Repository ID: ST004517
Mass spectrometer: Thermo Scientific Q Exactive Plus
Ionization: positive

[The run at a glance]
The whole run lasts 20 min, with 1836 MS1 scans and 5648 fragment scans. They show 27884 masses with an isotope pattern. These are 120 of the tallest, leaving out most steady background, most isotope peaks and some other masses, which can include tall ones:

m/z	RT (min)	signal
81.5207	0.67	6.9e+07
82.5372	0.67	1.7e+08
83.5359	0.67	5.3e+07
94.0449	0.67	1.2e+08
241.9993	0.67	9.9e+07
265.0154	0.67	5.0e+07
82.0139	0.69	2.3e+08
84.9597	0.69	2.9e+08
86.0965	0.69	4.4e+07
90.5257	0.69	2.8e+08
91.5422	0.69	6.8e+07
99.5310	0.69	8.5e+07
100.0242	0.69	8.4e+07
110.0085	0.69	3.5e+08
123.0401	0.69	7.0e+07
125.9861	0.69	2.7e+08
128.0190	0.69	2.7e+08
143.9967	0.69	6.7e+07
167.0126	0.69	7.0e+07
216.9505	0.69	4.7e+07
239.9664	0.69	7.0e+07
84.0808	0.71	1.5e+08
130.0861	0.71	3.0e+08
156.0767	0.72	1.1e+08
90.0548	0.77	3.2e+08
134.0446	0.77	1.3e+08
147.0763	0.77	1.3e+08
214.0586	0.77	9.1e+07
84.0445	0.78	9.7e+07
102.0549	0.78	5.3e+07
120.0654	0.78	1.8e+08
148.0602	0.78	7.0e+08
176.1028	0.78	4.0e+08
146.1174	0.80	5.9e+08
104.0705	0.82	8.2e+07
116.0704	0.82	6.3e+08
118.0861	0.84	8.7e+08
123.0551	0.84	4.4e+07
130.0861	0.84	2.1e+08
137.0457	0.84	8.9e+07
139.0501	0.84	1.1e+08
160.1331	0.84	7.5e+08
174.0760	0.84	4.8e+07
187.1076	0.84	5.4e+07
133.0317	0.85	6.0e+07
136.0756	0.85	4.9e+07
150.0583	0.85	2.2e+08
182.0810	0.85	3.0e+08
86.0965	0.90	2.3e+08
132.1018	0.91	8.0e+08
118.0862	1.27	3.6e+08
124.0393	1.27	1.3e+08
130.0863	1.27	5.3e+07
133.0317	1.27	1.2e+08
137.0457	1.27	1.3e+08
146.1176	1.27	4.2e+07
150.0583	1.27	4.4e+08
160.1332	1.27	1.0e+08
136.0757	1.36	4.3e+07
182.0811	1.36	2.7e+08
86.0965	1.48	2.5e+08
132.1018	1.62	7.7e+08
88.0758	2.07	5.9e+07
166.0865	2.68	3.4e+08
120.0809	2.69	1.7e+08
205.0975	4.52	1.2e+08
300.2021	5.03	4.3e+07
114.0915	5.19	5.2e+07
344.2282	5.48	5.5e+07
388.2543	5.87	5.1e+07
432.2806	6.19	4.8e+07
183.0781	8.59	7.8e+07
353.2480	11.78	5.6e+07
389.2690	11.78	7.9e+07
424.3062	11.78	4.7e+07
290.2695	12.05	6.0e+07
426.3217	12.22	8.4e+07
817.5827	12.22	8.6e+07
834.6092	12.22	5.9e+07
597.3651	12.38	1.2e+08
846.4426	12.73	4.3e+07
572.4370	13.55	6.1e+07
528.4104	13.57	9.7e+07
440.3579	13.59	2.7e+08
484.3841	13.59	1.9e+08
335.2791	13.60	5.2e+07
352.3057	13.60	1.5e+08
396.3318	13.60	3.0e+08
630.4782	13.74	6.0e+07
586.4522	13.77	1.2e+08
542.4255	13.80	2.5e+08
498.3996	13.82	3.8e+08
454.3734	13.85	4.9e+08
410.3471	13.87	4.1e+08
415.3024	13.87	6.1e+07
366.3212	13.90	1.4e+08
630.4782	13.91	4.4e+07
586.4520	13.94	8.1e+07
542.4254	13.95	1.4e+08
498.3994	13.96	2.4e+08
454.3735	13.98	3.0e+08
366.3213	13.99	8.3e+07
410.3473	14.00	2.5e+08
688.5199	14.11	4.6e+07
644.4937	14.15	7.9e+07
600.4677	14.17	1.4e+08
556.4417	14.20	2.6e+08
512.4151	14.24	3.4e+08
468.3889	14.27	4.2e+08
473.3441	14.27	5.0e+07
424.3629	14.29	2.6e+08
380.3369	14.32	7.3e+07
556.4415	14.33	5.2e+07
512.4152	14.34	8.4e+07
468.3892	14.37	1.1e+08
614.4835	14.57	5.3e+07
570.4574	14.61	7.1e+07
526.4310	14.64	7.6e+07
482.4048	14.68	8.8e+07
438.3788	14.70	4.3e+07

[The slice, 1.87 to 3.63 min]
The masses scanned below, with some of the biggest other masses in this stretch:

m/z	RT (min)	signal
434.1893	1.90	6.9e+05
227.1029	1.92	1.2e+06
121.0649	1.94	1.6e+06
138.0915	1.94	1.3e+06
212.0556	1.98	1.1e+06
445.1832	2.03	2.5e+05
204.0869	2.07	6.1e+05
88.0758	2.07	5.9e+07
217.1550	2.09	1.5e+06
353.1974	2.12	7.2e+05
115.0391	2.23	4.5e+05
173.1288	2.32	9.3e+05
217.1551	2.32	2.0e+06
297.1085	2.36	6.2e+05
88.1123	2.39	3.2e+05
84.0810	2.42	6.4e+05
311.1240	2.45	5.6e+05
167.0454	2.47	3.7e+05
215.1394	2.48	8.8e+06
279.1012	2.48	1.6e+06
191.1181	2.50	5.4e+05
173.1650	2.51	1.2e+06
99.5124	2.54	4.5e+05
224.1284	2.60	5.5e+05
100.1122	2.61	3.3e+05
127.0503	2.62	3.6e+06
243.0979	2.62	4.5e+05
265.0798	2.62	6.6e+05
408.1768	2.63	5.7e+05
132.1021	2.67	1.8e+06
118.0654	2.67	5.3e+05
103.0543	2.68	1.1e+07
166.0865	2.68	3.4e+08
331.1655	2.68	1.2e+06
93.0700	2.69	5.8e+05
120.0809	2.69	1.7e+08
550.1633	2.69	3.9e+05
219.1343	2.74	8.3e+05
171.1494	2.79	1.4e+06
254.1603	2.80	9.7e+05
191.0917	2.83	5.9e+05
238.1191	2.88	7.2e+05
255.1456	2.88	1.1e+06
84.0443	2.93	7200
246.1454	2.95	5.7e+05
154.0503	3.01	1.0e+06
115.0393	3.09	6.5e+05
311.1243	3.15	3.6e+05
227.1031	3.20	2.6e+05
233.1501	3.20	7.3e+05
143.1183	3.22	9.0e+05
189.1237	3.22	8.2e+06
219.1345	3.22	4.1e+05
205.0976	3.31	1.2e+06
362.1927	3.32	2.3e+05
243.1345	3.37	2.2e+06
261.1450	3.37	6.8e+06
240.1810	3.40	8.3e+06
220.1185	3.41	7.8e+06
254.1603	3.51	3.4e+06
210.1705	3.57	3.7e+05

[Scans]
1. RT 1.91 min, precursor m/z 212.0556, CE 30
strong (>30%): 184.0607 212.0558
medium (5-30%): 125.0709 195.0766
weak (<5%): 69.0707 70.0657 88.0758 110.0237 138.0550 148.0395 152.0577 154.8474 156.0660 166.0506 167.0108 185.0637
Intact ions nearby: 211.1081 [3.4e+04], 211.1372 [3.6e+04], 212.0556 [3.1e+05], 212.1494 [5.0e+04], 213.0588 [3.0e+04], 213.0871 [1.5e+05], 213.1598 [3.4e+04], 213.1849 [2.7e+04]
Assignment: C9H10NO5+; most likely C9H9NO5 as [M+H]+. No structure assigned. (p = 0.81).
Chance of each structure for C9H9NO5 [M+H]+: 4-(2-hydroxyethyl)pyridine-2,6-dicarboxylic acid, O=C(O)c1cc(CCO)cc(C(=O)O)n1 0.22 | O=C(O)c1ccc(CC(O)C(=O)O)cn1 (in silico) 0.11 | none of these 0.67
Peaks: 212.0558: C9H10NO5+ (precursor) | 184.0607: C8H10NO4+ (loss of CO) | 156.0660: C7H10NO3+ (loss of C2O2)

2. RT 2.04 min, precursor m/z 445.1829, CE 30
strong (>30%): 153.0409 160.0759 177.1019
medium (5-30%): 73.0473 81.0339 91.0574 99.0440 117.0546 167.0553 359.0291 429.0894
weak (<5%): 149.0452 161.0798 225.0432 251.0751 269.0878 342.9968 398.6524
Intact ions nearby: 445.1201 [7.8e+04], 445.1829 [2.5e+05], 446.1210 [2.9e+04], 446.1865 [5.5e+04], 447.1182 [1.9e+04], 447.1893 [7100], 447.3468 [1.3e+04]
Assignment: Low-mass fragments fit 117.0546 C5H9O3+, 99.0440 C5H7O2+, 81.0339 C5H5O+.

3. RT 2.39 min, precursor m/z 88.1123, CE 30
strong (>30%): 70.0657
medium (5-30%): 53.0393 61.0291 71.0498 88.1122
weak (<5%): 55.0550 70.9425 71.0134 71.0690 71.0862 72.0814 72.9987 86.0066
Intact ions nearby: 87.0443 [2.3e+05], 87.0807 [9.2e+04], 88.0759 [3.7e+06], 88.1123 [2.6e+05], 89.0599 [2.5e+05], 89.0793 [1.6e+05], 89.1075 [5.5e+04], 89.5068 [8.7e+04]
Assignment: The ion is C5H14N+. The spectrum may be mixed.

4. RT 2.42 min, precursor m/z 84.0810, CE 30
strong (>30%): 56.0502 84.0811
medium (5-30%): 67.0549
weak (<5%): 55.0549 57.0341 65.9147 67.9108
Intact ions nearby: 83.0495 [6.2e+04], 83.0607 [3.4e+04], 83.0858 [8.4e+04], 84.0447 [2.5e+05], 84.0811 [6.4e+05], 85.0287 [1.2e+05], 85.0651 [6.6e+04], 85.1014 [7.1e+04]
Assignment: The ion is C5H10N+. (p = 0.91).
Chance of each structure for C5H9N [M+H]+: Pentanenitrile, CCCCC#N 0.24 | 2-methyl-3-methylideneazetidine, C=C1CNC1C 0.04 | none of these 0.72
Peaks: 84.0811: C5H10N+ (precursor) | 67.0549: C5H7+ (loss of NH3) | 56.0502: C3H6N+ (loss of C2H4) | 55.0549: C4H7+ (loss of CH3N)

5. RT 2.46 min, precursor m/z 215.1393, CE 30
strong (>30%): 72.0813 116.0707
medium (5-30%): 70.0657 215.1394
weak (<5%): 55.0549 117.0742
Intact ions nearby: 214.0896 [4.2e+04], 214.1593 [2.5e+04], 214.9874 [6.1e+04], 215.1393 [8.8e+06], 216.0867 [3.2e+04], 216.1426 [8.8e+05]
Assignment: C10H18N2O3, seen as [M+H]+. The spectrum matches Valylproline, CC(C)C(N)C(=O)N1CCCC1C(=O)O (MSI level 2). No standard was run, so an isomer is possible.
Peaks: 215.1394: C10H19N2O3+ (precursor) | 116.0707: C5H10NO2+ (loss of C5H9NO) | 72.0813: C4H10N+ valine immonium | 70.0657: C4H8N+ pyrrolinium (proline/pyrrolidine immonium) | 55.0549: C4H7+

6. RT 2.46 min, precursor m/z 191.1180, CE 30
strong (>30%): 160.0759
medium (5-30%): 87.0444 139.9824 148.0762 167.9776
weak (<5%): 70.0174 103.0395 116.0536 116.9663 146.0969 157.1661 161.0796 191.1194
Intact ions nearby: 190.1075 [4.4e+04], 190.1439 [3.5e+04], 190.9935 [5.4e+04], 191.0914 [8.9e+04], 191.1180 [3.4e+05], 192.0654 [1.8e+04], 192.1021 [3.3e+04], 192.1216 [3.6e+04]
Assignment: Tentative composition C11H15N2O+. This ion alone may not settle the call. (p = 0.73).
Peaks: 191.1194: C11H15N2O+ (precursor) | 160.0759: C10H10NO+ (loss of CH5N) | 148.0762: C9H10NO+ (loss of C2H5N)

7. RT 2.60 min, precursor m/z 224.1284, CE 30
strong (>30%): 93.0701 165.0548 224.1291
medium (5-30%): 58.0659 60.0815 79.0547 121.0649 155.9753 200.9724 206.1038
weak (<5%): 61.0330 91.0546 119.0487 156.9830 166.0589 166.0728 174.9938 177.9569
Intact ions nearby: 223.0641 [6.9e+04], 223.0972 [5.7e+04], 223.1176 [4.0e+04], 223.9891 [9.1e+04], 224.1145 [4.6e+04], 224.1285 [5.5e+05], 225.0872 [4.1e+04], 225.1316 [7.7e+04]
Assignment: The ion is C12H18NO3+. (p = 1.00).
Peaks: 224.1291: C12H18NO3+ (precursor) | 165.0548: C9H9O3+ (loss of C3H9N) | 121.0649: C8H9O+ | 119.0487: C8H7O+ | 93.0701: C7H9+ | 91.0546: C7H7+ | 79.0547: C6H7+ | 60.0815: C3H10N+ | 58.0659: C3H8N+

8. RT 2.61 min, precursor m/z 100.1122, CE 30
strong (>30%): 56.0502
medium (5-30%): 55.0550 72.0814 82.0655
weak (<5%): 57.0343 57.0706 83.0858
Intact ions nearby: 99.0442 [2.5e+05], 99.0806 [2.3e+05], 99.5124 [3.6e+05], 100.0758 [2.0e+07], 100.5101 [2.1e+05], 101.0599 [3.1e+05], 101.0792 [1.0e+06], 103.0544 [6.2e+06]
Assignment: C6H14N+; most likely C6H13N as [M+H]+. No structure assigned. (p = 1.00).
Chance of each structure for C6H13N [M+H]+: Cyclohexylamine, NC1CCCCC1 0.21 | 4-Methylpiperidine, CC1CCNCC1 0.08 | Hexamethyleneimine, C1CCCNCC1 0.03 | none of these 0.68
Peaks: 72.0814: C4H10N+ (loss of C2H4) | 56.0502: C3H6N+ (loss of C3H8) | 55.0550: C4H7+ (loss of C2H7N)

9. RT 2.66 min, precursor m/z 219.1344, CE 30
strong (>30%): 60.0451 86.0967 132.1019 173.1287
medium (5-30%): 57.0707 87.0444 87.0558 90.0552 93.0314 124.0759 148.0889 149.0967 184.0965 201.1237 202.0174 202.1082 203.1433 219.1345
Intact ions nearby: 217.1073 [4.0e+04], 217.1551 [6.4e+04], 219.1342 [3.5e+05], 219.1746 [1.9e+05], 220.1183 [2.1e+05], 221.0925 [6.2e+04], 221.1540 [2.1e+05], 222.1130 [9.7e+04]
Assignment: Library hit: Serylleucine; C9H18N2O4; [M+H]+; C(O)C(N)C(=O)NC(CC(C)C)C(=O)O. Stereochemistry is not determined.
Peaks: 219.1345: C9H19N2O4+ (precursor) | 202.1082: C9H16NO4+ (loss of NH3) | 201.1237: C9H17N2O3+ (loss of H2O) | 184.0965: C9H14NO3+ (loss of H2O + NH3) | 173.1287: C8H17N2O2+ (loss of CH2O2) | 132.1019: C6H14NO2+ (loss of C3H5NO2) | 90.0552: C3H8NO2+ | 87.0558: C3H7N2O+ | 86.0967: C5H12N+ | 60.0451: C2H6NO+

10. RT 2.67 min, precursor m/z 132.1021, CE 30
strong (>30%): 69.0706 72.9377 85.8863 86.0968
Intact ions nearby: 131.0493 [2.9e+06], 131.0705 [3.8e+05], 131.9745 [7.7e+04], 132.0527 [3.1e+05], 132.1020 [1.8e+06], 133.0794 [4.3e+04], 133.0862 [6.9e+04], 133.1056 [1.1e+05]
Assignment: The ion is C6H14NO2+. Possibly formed in the source. (p = 1.00).
Peaks: 86.0968: C5H12N+ (loss of CH2O2) | 69.0706: C5H9+ (loss of CH5NO2)

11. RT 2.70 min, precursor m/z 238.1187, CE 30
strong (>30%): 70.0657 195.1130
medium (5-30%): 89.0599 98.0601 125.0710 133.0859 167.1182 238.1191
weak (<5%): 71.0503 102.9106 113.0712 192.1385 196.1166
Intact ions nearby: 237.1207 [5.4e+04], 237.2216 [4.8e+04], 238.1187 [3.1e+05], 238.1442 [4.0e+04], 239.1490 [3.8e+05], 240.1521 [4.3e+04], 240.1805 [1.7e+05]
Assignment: The ion is C11H16N3O3+. (p = 0.91).
Peaks: 238.1191: C11H16N3O3+ (precursor) | 195.1130: C10H15N2O2+ (loss of HNCO) | 167.1182: C9H15N2O+ (loss of C2HNO2) | 125.0710: C6H9N2O+ | 98.0601: C5H8NO+ | 70.0657: C4H8N+

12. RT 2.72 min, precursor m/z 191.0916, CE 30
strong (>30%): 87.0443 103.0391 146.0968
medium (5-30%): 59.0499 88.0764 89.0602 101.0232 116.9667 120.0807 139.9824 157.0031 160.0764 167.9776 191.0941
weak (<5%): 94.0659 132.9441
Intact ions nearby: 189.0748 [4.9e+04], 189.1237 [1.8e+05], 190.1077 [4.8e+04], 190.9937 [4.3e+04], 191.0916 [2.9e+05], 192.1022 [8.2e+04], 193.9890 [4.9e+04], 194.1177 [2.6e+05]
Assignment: The ion is C8H15O5+. (p = 0.98).
Peaks: 103.0391: C4H7O3+ (loss of C4H8O2) | 101.0232: C4H5O3+ (loss of C4H10O2) | 89.0602: C4H9O2+ | 87.0443: C4H7O2+ | 59.0499: C3H7O+

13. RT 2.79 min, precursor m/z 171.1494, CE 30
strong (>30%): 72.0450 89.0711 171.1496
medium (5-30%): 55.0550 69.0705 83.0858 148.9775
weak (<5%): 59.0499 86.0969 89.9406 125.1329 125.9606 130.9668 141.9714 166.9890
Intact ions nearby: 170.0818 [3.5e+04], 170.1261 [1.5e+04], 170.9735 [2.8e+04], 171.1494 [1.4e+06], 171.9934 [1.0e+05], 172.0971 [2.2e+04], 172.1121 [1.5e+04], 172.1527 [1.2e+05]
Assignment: C9H19N2O+; most likely C9H18N2O as [M+H]+. No structure assigned. (p = 0.89).
Chance of each structure for C9H18N2O [M+H]+: 3-Cyclohexyl-1,1-dimethylurea, CN(C)C(=O)NC1CCCCC1 0.28 | none of these 0.72
Peaks: 171.1496: C9H19N2O+ (precursor) | 89.0711: C3H9N2O+ (loss of C6H10) | 83.0858: C6H11+ (loss of C3H8N2O) | 72.0450: C3H6NO+ (loss of C6H13N) | 69.0705: C5H9+ | 55.0550: C4H7+

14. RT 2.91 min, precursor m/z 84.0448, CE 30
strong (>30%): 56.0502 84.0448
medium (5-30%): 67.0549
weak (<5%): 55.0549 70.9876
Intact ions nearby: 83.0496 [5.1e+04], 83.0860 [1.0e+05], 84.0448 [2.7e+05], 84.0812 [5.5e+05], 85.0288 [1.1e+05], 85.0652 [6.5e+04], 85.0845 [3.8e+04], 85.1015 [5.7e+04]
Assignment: The ion is C4H6NO+. Possibly formed in the source. (p = 0.99).
Peaks: 84.0448: C4H6NO+ (precursor) | 56.0502: C3H6N+ (loss of CO)

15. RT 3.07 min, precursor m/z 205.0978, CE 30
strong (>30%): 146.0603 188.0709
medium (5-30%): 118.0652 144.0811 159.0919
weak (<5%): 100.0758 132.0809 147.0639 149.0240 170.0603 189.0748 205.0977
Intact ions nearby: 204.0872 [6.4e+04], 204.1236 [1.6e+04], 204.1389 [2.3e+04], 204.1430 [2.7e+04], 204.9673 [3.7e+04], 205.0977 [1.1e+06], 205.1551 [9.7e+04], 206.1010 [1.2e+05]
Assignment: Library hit: Tryptophan; C11H12N2O2; [M+H]+; NC(Cc1c[nH]c2ccccc12)C(=O)O. The isomer O=C(O)CNCc1c[nH]c2ccccc12 fits about as well.
Peaks: 205.0977: C11H13N2O2+ (precursor) | 188.0709: C11H10NO2+ (loss of NH3) | 170.0603: C11H8NO+ (loss of H2O + NH3) | 159.0919: C10H11N2+ (loss of CH2O2) | 146.0603: C9H8NO+ (loss of C2H5NO) | 144.0811: C10H10N+ (loss of CH3NO2) | 132.0809: C9H10N+ (loss of C2H3NO2) | 118.0652: C8H8N+ (loss of C3H5NO2)

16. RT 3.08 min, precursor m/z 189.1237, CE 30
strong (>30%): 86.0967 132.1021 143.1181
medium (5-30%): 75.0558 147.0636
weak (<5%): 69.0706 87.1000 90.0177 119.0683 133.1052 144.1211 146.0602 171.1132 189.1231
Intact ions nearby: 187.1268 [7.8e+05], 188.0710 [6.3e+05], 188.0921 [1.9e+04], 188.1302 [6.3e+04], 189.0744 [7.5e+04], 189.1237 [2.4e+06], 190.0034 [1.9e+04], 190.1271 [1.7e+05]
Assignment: C8H17N2O3+; most likely C8H16N2O3 as [M+H]+. No structure assigned. (p = 0.97).
Chance of each structure for C8H16N2O3 [M+H]+: Gly-Ile, CCC(C)C(NC(=O)CN)C(=O)O 0.15 | Gly-Leu, CC(C)CC(NC(=O)CN)C(=O)O 0.12 | none of these 0.73
Peaks: 189.1231: C8H17N2O3+ (precursor) | 143.1181: C7H15N2O+ (loss of CH2O2) | 132.1021: C6H14NO2+ (loss of C2H3NO) | 86.0967: C5H12N+ | 75.0558: C2H7N2O+

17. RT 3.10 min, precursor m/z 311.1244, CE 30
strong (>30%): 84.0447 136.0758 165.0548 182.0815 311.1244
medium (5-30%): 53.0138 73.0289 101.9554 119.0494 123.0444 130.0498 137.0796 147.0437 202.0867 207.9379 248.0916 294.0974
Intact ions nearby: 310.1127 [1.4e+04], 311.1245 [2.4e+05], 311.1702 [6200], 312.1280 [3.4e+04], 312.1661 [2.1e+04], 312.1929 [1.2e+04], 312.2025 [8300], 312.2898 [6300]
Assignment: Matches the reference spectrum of Glutamyltyrosine. Formula C14H18N2O6, ion [M+H]+, structure NC(CCC(O)=NC(Cc1ccc(O)cc1)C(=O)O)C(=O)O.
Peaks: 311.1244: C14H19N2O6+ (precursor) | 294.0974: C14H16NO6+ (loss of NH3) | 248.0916: C13H14NO4+ (loss of CH5NO2) | 202.0867: C12H12NO2+ | 182.0815: C9H12NO3+ | 165.0548: C9H9O3+ | 147.0437: C9H7O2+ | 136.0758: C8H10NO+ tyrosine immonium | 130.0498: C5H8NO3+ | 123.0444: C7H7O2+ | 119.0494: C8H7O+ | 84.0447: C4H6NO+

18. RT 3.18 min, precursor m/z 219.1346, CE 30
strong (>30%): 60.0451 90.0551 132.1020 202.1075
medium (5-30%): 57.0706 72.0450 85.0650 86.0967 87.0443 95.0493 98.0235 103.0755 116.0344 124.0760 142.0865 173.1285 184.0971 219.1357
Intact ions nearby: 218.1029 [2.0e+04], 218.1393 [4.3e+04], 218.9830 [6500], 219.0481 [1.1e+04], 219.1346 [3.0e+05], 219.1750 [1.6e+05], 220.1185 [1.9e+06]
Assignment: C9H19N2O4+; most likely C9H18N2O4 as [M+H]+. No structure assigned. (p = 0.95).
Chance of each structure for C9H18N2O4 [M+H]+: Pantothenamide, CC(C)(CO)C(O)C(=O)NCCC(N)=O 0.47 | CC(C)(CN)C(O)C(=O)NCCC(=O)O 0.04 | none of these 0.49
Peaks: 219.1357: C9H19N2O4+ (precursor) | 202.1075: C9H16NO4+ (loss of NH3) | 184.0971: C9H14NO3+ (loss of H2O + NH3) | 173.1285: C8H17N2O2+ (loss of CH2O2) | 142.0865: C7H12NO2+ (loss of C2H7NO2) | 132.1020: C6H14NO2+ (loss of C3H5NO2) | 124.0760: C7H10NO+ | 116.0344: C4H6NO3+ | 103.0755: C5H11O2+ | 98.0235: C4H4NO2+ | 95.0493: C6H7O+ | 90.0551: C3H8NO2+ | 87.0443: C4H7O2+ | 86.0967: C5H12N+ | 85.0650: C5H9O+ | 72.0450: C3H6NO+ | 60.0451: C2H6NO+ | 57.0706: C4H9+

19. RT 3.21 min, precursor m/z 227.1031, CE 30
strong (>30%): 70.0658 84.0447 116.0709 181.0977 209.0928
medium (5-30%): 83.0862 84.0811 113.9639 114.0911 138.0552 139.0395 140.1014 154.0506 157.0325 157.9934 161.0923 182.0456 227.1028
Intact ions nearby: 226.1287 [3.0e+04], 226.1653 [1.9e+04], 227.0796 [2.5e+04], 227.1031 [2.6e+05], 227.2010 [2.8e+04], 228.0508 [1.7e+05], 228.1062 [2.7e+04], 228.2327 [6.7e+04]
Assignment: [M+H]+ of PyroGlu-Pro (C10H14N2O4); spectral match. C1CC(=O)NC1C(=O)N1CCCC1C(=O)O.
Peaks: 227.1028: C10H15N2O4+ (precursor) | 209.0928: C10H13N2O3+ (loss of H2O) | 181.0977: C9H13N2O2+ (loss of CH2O2) | 116.0709: C5H10NO2+ | 114.0911: C6H12NO+ | 84.0811: C5H10N+ | 84.0447: C4H6NO+ | 70.0658: C4H8N+ pyrrolinium (proline/pyrrolidine immonium)

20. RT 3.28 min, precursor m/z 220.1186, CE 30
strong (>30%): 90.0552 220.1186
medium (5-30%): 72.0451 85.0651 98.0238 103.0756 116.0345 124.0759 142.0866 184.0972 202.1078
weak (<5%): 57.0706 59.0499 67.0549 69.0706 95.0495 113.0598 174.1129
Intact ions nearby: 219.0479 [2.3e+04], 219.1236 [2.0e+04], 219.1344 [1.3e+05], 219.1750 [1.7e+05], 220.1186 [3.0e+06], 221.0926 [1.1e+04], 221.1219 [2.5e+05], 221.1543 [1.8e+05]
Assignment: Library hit: pantothenic acid; C9H17NO5; [M+H]+; CC(C)(CO)C(O)C(=O)NCCC(=O)O.
Peaks: 220.1186: C9H18NO5+ (precursor) | 202.1078: C9H16NO4+ (loss of H2O) | 184.0972: C9H14NO3+ (loss of 2 H2O) | 174.1129: C8H16NO3+ (loss of CH2O2) | 142.0866: C7H12NO2+ (loss of C2H6O3) | 124.0759: C7H10NO+ | 116.0345: C4H6NO3+ | 113.0598: C6H9O2+ | 103.0756: C5H11O2+ | 98.0238: C4H4NO2+ | 95.0495: C6H7O+ | 90.0552: C3H8NO2+ | 85.0651: C5H9O+ | 72.0451: C3H6NO+ | 69.0706: C5H9+ | 67.0549: C5H7+ | 59.0499: C3H7O+ | 57.0706: C4H9+

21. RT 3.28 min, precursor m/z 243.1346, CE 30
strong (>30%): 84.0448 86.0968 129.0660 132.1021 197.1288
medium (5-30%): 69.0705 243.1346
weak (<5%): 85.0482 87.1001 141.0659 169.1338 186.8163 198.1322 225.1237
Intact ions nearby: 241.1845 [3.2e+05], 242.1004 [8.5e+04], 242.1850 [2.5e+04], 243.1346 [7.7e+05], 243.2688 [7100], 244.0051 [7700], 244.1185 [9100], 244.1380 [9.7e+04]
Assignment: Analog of Pyroglutamylvaline (CC(C)C(NC(=O)C1CCC(=O)N1)C(=O)O); mass difference +14.0157, +CH2. So [M+H]+ of C11H18N2O4. Likely change: one more CH2 (methylated form or homolog). Treat the relationship as a lead only.
Peaks: 243.1346: C11H19N2O4+ (precursor) | 225.1237: C11H17N2O3+ (loss of H2O) | 197.1288: C10H17N2O2+ (loss of CH2O2) | 169.1338: C9H17N2O+ (loss of C2H2O3) | 132.1021: C6H14NO2+ | 129.0660: C5H9N2O2+ | 86.0968: C5H12N+ | 84.0448: C4H6NO+ | 69.0705: C5H9+

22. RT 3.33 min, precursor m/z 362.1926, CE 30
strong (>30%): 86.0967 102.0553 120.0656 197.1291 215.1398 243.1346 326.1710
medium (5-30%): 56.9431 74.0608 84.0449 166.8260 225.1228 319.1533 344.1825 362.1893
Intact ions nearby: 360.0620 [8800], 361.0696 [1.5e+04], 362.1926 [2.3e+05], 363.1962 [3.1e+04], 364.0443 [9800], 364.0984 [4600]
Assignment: C15H28N3O7+; most likely C15H27N3O7 as [M+H]+. No structure assigned. (p = 0.97). Class: Polypeptides.
Chance of each structure for C15H27N3O7 [M+H]+: Ile-Glu-Thr, CCC(C)C(N)C(=O)NC(CCC(=O)O)C(=O)NC(C(=O)O)C(C)O 0.19 | Leu-Glu-Thr, CC(C)CC(N)C(=O)NC(CCC(=O)O)C(=O)NC(C(=O)O)C(C)O 0.05 | none of these 0.76
Peaks: 362.1893: C15H28N3O7+ (precursor) | 344.1825: C15H26N3O6+ (loss of H2O) | 326.1710: C15H24N3O5+ (loss of 2 H2O) | 243.1346: C11H19N2O4+ | 225.1228: C11H17N2O3+ | 215.1398: C10H19N2O3+ | 197.1291: C10H17N2O2+ | 120.0656: C4H10NO3+ | 102.0553: C4H8NO2+ | 86.0967: C5H12N+ | 84.0449: C4H6NO+ | 74.0608: C3H8NO+

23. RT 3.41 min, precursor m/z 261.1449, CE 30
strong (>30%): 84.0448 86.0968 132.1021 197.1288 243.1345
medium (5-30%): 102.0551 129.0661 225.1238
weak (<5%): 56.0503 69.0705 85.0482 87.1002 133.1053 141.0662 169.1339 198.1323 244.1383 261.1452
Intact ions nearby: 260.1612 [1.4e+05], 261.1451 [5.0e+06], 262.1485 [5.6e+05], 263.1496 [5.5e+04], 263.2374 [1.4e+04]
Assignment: C11H21N2O5+; most likely C11H20N2O5 as [M+H]+. No structure assigned. (p = 0.99). Class: Carboxylic acids and derivatives.
Chance of each structure for C11H20N2O5 [M+H]+: glutamylisoleucine, CCC(C)C(NC(=O)C(N)CCC(=O)O)C(=O)O 0.43 | Glu-Leu, CC(C)CC(NC(=O)C(N)CCC(=O)O)C(=O)O 0.03 | gamma-Glu-Ile, CCC(C)C(NC(=O)CCC(N)C(=O)O)C(=O)O 0.03 | none of these 0.51
Peaks: 261.1452: C11H21N2O5+ (precursor) | 243.1345: C11H19N2O4+ (loss of H2O) | 225.1238: C11H17N2O3+ (loss of 2 H2O) | 197.1288: C10H17N2O2+ (loss of CH2O2 + H2O) | 132.1021: C6H14NO2+ | 129.0661: C5H9N2O2+ | 102.0551: C4H8NO2+ | 86.0968: C5H12N+ | 84.0448: C4H6NO+

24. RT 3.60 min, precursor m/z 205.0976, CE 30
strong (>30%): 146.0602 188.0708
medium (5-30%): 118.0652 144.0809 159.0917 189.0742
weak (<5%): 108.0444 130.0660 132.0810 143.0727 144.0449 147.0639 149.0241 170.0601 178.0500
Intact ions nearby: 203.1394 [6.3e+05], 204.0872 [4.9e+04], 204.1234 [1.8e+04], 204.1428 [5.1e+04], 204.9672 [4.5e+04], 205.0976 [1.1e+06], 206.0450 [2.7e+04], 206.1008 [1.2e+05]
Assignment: C11H12N2O2, seen as [M+H]+. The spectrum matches Tryptophan, c1ccc2c(CC(N)C(=O)O)c[nH]c2c1 (MSI level 2). The isomer O=C(O)CNCc1c[nH]c2ccccc12 fits about as well.
Peaks: 188.0708: C11H10NO2+ (loss of NH3) | 170.0601: C11H8NO+ (loss of H2O + NH3) | 159.0917: C10H11N2+ (loss of CH2O2) | 146.0602: C9H8NO+ (loss of C2H5NO) | 144.0809: C10H10N+ (loss of CH3NO2) | 132.0810: C9H10N+ (loss of C2H3NO2) | 130.0660: C9H8N+ (loss of C2H5NO2) | 118.0652: C8H8N+ (loss of C3H5NO2)

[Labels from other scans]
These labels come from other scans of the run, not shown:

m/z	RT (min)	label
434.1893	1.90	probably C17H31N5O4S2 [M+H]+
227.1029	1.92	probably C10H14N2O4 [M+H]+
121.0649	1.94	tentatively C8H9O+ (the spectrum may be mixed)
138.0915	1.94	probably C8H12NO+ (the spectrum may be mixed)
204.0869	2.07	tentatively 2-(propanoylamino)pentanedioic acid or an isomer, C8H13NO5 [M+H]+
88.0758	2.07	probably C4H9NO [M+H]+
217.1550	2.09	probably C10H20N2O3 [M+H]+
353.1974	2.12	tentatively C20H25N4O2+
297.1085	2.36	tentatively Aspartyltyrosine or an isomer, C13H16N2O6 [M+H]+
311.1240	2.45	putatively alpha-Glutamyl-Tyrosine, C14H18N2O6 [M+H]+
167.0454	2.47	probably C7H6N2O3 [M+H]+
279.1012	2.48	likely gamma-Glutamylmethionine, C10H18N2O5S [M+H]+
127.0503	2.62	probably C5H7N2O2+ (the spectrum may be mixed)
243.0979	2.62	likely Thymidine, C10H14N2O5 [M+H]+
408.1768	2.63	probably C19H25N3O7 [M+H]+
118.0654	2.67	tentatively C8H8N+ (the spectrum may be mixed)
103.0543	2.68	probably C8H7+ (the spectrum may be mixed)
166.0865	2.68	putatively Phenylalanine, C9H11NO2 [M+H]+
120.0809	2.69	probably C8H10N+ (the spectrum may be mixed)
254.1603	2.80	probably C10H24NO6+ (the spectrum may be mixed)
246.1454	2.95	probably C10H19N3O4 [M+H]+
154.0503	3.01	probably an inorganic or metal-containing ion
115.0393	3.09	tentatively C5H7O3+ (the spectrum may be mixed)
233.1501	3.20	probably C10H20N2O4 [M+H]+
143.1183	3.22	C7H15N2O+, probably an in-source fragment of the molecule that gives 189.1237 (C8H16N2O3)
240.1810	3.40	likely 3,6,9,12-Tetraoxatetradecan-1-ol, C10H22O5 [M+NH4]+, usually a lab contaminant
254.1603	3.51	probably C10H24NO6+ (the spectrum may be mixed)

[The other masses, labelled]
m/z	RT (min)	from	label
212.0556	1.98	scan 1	probably C9H9NO5 [M+H]+
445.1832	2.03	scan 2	unlabelled
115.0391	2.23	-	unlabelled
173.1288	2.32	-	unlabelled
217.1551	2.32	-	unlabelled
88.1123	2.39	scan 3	probably C5H14N+ (the spectrum may be mixed)
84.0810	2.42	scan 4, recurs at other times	C5H10N+ (perhaps background, or a peak's tail)
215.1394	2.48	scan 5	putatively Valylproline, C10H18N2O3 [M+H]+
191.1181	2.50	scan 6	tentatively C11H15N2O+
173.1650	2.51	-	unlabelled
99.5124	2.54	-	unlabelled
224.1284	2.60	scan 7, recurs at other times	C12H18NO3+ (perhaps background, or a peak's tail)
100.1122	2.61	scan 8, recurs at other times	probably C6H13N [M+H]+ (perhaps background, or a peak's tail)
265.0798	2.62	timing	probably [M+Na]+ of the molecule that gives 243.0979 (likely Thymidine)
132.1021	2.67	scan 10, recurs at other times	C6H14NO2+ (perhaps background, or a peak's tail)
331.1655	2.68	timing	probably [2M+H]+ of the molecule that gives 166.0865 (putatively Phenylalanine)
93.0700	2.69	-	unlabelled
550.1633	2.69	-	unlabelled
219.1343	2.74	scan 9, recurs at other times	putatively Serylleucine or an isomer, C9H18N2O4 [M+H]+ (perhaps background, or a peak's tail)
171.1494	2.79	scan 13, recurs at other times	probably C9H18N2O [M+H]+ (perhaps background, or a peak's tail)
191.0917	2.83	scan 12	C8H15O5+
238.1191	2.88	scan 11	C11H16N3O3+
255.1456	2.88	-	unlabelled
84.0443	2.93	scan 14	C4H6NO+
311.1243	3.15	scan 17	putatively Glutamyltyrosine, C14H18N2O6 [M+H]+
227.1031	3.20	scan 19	putatively PyroGlu-Pro, C10H14N2O4 [M+H]+
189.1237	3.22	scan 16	probably C8H16N2O3 [M+H]+
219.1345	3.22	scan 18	probably C9H18N2O4 [M+H]+
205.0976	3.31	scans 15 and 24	putatively Tryptophan or an isomer, C11H12N2O2 [M+H]+
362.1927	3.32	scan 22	probably C15H27N3O7 [M+H]+
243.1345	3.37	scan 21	probably C11H18N2O4 [M+H]+
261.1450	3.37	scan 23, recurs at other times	probably C11H20N2O5 [M+H]+ (perhaps background, or a peak's tail)
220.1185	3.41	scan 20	putatively pantothenic acid, C9H17NO5 [M+H]+
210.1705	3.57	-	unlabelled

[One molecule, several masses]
- At 2.62 min, 2 masses probably come from one molecule, likely Thymidine (C10H14N2O5): 243.0979 [M+H]+ and 265.0798 [M+Na]+.
- At 2.68 min, 2 masses probably come from one molecule, putatively Phenylalanine (C9H11NO2): 166.0865 [M+H]+ and 331.1655 [2M+H]+.
- At 3.22 min, 2 masses probably come from one molecule, C8H16N2O3: 189.1237 [M+H]+ and 143.1183 fragment.